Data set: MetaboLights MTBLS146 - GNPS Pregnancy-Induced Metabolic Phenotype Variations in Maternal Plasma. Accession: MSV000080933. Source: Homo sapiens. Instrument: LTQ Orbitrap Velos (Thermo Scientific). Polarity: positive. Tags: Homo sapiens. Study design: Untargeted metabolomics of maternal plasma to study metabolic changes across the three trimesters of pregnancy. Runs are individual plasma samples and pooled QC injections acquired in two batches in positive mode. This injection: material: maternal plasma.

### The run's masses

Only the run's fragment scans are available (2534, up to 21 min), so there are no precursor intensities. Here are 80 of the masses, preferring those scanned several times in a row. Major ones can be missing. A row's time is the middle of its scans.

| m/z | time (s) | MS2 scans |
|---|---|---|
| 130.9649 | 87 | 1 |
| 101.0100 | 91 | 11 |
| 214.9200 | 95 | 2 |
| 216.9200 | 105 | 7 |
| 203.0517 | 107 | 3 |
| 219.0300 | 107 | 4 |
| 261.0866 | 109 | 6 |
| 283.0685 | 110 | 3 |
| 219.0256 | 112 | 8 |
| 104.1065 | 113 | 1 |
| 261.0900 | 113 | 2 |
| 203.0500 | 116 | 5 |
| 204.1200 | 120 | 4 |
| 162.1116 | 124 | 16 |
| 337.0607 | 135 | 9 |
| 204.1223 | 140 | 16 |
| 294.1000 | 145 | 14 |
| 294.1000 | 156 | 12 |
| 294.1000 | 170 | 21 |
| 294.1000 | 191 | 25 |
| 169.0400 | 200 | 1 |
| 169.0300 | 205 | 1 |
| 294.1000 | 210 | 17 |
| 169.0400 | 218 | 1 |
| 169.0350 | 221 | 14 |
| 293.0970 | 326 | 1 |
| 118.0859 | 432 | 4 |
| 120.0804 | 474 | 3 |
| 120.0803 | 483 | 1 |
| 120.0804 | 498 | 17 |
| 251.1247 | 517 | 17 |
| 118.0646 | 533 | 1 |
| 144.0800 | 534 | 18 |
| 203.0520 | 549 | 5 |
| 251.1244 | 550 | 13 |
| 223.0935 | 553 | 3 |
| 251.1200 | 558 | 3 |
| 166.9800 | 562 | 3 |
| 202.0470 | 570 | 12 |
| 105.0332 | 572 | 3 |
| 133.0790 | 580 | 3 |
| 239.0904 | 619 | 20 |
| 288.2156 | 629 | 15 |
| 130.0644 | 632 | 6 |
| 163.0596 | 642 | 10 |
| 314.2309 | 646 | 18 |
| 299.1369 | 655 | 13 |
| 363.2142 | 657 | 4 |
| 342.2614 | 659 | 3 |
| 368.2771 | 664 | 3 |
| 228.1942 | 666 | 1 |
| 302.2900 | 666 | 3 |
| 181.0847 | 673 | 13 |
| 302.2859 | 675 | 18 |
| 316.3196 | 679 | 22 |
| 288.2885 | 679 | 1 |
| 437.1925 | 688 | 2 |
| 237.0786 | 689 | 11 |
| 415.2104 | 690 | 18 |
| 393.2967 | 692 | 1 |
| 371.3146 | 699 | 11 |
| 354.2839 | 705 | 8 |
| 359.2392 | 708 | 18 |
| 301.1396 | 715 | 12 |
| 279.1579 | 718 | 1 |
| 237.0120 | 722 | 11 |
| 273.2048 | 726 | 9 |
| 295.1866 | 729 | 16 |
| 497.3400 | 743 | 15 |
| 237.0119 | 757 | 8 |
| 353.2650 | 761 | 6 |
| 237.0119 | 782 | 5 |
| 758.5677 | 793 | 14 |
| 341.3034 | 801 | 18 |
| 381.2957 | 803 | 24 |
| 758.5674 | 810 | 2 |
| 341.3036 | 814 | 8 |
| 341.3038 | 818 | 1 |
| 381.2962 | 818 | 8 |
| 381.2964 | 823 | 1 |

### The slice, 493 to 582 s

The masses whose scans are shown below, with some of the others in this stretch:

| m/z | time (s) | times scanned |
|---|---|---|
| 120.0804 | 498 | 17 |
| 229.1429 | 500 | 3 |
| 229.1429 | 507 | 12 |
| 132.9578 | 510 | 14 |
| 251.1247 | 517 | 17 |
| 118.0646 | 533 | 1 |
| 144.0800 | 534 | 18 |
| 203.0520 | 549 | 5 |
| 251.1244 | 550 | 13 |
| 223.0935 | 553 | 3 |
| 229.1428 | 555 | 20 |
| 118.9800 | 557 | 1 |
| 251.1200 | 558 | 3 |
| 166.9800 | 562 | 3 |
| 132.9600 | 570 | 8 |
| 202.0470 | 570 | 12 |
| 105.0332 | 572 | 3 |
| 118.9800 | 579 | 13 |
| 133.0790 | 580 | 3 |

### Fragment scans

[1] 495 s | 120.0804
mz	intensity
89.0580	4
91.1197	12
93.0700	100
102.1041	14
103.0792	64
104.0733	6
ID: Tentative composition C8H10N+. Confidence 0.73.
Peak assignments: 93.0700 C7H9+ loss of HCN

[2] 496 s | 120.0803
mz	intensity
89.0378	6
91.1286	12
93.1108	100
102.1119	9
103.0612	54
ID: Tentative composition C8H10N+. This scan alone may not settle the call. Some main peaks are unassigned, so the spectrum may be mixed.

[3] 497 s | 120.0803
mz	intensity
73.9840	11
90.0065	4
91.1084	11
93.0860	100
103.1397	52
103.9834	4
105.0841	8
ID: Tentative composition C8H10N+. This scan alone may not settle the call. Some main peaks are unassigned, so the spectrum may be mixed.

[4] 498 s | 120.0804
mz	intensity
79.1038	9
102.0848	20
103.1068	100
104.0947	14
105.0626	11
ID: Tentative composition C8H10N+. This scan alone may not settle the call. Some main peaks are unassigned, so the spectrum may be mixed.

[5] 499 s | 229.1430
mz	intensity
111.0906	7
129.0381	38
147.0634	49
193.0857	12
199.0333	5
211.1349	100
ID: Tentative composition C12H21O4+. This scan alone may not settle the call. Confidence 0.88.
Peak assignments: 211.1349 C12H19O3+ loss of H2O

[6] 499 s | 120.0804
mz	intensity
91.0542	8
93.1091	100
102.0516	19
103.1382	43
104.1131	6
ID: Tentative composition C8H10N+. This scan alone may not settle the call. Some main peaks are unassigned, so the spectrum may be mixed.

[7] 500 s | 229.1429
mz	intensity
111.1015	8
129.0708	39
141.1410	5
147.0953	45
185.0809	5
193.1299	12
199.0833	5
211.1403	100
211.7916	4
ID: The ion is C12H21O4+. This scan alone may not settle the call. Some main peaks are unassigned, so the spectrum may be mixed.

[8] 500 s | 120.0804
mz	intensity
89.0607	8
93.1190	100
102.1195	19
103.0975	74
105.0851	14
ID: Tentative composition C8H10N+. This scan alone may not settle the call. Some main peaks are unassigned, so the spectrum may be mixed.

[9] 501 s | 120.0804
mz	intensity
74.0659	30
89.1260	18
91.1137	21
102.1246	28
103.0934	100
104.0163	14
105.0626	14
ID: Tentative composition C8H10N+. This scan alone may not settle the call. Some main peaks are unassigned, so the spectrum may be mixed.

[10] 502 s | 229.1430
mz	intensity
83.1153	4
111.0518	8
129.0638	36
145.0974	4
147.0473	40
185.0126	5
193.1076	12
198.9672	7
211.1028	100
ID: Tentative composition C12H21O4+. This scan alone may not settle the call. Some main peaks are unassigned, so the spectrum may be mixed.

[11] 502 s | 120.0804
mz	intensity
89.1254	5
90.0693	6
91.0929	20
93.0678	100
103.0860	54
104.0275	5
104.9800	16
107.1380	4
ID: Tentative composition C8H10N+. This scan alone may not settle the call. Some main peaks are unassigned, so the spectrum may be mixed.

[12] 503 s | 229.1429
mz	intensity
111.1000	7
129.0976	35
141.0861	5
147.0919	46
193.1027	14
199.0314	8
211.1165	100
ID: Tentative composition C12H21O4+. This scan alone may not settle the call. Some main peaks are unassigned, so the spectrum may be mixed.

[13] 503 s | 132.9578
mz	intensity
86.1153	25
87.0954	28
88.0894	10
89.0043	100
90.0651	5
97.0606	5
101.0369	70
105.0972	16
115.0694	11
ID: Likely inorganic or metal-containing ion. This scan alone may not settle the call. Confidence 0.67.

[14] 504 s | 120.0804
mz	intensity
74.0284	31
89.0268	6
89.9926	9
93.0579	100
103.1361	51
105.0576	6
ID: Tentative composition C8H10N+. Confidence 0.83.

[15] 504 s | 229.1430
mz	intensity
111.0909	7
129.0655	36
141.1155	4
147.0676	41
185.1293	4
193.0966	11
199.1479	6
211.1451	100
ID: Tentative composition C12H21O4+. This scan alone may not settle the call. Some main peaks are unassigned, so the spectrum may be mixed.

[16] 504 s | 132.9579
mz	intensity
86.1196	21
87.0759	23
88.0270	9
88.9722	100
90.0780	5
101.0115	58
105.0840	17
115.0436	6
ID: Likely inorganic or metal-containing ion. This scan alone may not settle the call. Confidence 0.66.

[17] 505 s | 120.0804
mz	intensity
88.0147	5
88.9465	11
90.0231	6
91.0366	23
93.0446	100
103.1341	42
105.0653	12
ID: Tentative composition C8H10N+. This scan alone may not settle the call. Some main peaks are unassigned, so the spectrum may be mixed.

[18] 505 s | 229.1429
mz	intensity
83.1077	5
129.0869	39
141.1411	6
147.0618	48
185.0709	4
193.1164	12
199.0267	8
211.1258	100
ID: Tentative composition C12H21O4+. This scan alone may not settle the call. Some main peaks are unassigned, so the spectrum may be mixed.

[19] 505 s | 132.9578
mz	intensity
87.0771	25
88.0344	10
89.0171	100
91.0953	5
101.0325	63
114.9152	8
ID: Likely inorganic or metal-containing ion. This scan alone may not settle the call. Confidence 0.61.

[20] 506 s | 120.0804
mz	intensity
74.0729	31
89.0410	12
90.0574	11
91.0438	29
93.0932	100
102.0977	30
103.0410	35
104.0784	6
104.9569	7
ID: Tentative composition C8H10N+. This scan alone may not settle the call. Some main peaks are unassigned, so the spectrum may be mixed.

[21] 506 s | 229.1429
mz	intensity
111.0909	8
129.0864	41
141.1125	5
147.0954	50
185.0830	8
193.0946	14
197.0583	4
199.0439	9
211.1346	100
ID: Tentative composition C12H21O4+. This scan alone may not settle the call. Some main peaks are unassigned, so the spectrum may be mixed.

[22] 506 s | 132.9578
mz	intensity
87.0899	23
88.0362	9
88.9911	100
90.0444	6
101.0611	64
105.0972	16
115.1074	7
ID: Likely inorganic or metal-containing ion. This scan alone may not settle the call. Confidence 0.62.

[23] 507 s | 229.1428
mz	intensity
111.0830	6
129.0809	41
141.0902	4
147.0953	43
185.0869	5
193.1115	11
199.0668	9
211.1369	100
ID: Tentative composition C12H21O4+. This scan alone may not settle the call. Some main peaks are unassigned, so the spectrum may be mixed.

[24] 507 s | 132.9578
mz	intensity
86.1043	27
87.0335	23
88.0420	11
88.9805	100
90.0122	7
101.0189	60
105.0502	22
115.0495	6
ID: Likely inorganic or metal-containing ion. This scan alone may not settle the call. Confidence 0.64.

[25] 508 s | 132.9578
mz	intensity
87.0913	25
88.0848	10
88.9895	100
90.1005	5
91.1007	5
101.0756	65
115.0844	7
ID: Likely inorganic or metal-containing ion. This scan alone may not settle the call. Confidence 0.70.

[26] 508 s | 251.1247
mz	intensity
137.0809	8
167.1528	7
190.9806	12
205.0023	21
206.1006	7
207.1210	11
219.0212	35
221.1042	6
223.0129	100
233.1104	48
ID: The ion is C12H20NaO4+. This ion alone may not settle the call. Some main peaks are unassigned, so the spectrum may be mixed.

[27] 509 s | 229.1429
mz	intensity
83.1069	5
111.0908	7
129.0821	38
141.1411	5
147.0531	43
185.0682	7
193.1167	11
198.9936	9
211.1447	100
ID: Tentative composition C12H21O4+. This scan alone may not settle the call. Some main peaks are unassigned, so the spectrum may be mixed.

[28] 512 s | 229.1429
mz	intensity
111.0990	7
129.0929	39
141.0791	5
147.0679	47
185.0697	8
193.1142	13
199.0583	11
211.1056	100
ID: The ion is C12H21O4+. This scan alone may not settle the call. Some main peaks are unassigned, so the spectrum may be mixed.

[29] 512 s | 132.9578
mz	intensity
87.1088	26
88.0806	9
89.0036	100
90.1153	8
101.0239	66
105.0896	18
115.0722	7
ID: Likely inorganic or metal-containing ion. This scan alone may not settle the call. Confidence 0.64.

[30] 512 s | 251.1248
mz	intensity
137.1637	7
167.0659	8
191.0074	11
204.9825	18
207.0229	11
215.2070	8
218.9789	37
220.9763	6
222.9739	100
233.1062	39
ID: Tentative composition C12H20NaO4+. This ion alone may not settle the call. Some main peaks are unassigned, so the spectrum may be mixed.

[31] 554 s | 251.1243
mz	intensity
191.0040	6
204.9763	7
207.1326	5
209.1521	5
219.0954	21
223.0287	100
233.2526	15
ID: Tentative composition C12H20NaO4+. This ion alone may not settle the call. Some main peaks are unassigned, so the spectrum may be mixed.

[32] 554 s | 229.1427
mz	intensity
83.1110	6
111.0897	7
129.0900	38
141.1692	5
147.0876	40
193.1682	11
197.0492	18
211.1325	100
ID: Tentative composition C12H21O4+. Confidence 0.57.
Peak assignments: 211.1325 C12H19O3+ loss of H2O | 129.0900 C7H13O2+

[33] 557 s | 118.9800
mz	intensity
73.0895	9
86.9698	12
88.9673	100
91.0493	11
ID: Likely inorganic or metal-containing ion. This scan alone may not settle the call. Confidence 0.78.

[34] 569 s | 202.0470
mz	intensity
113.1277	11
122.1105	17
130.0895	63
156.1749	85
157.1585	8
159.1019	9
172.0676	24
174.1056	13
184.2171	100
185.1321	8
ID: The ion is C9H9NNaO3+. This ion alone may not settle the call. Some main peaks are unassigned, so the spectrum may be mixed.

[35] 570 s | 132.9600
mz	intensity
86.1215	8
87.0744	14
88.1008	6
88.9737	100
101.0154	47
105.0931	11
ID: Likely inorganic or metal-containing ion. This scan alone may not settle the call. Confidence 0.78.

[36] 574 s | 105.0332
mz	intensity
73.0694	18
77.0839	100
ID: Tentative composition C7H5O+. This scan alone may not settle the call. Some main peaks are unassigned, so the spectrum may be mixed.

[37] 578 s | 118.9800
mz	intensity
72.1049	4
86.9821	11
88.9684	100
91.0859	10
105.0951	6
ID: Likely inorganic or metal-containing ion. This scan alone may not settle the call. Confidence 0.78.

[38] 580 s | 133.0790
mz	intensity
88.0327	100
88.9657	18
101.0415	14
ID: Tentative composition C5H13N2S+. This scan alone may not settle the call. Confidence 0.82.

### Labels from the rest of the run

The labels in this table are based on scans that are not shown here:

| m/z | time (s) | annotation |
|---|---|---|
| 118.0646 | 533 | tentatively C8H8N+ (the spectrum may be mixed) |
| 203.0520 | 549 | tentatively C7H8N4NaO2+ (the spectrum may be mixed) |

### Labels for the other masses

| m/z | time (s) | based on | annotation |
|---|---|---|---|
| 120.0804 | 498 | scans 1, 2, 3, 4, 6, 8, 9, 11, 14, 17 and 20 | tentatively C8H10N+ |
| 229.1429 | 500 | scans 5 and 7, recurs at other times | tentatively C12H21O4+ (perhaps background, or a peak's tail) |
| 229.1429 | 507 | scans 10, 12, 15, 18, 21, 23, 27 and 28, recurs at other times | tentatively C12H21O4+ (the spectrum may be mixed) (perhaps background, or a peak's tail) |
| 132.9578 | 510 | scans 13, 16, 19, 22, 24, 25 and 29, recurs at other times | probably an inorganic or metal-containing ion (perhaps background, or a peak's tail) |
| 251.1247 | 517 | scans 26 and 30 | probably C12H20NaO4+ (the spectrum may be mixed) |
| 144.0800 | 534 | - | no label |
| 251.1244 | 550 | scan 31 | tentatively C12H20NaO4+ (the spectrum may be mixed) |
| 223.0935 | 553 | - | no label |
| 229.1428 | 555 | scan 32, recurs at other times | tentatively C12H21O4+ (perhaps background, or a peak's tail) |
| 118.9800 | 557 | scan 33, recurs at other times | probably an inorganic or metal-containing ion (perhaps background, or a peak's tail) |
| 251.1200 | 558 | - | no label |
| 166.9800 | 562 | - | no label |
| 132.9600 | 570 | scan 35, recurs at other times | probably an inorganic or metal-containing ion (perhaps background, or a peak's tail) |
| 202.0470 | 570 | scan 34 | probably C9H9NNaO3+ (the spectrum may be mixed) |
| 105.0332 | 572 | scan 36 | tentatively C7H5O+ (the spectrum may be mixed) |
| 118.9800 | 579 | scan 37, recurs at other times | probably an inorganic or metal-containing ion (perhaps background, or a peak's tail) |
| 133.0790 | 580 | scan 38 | tentatively C5H13N2S+ |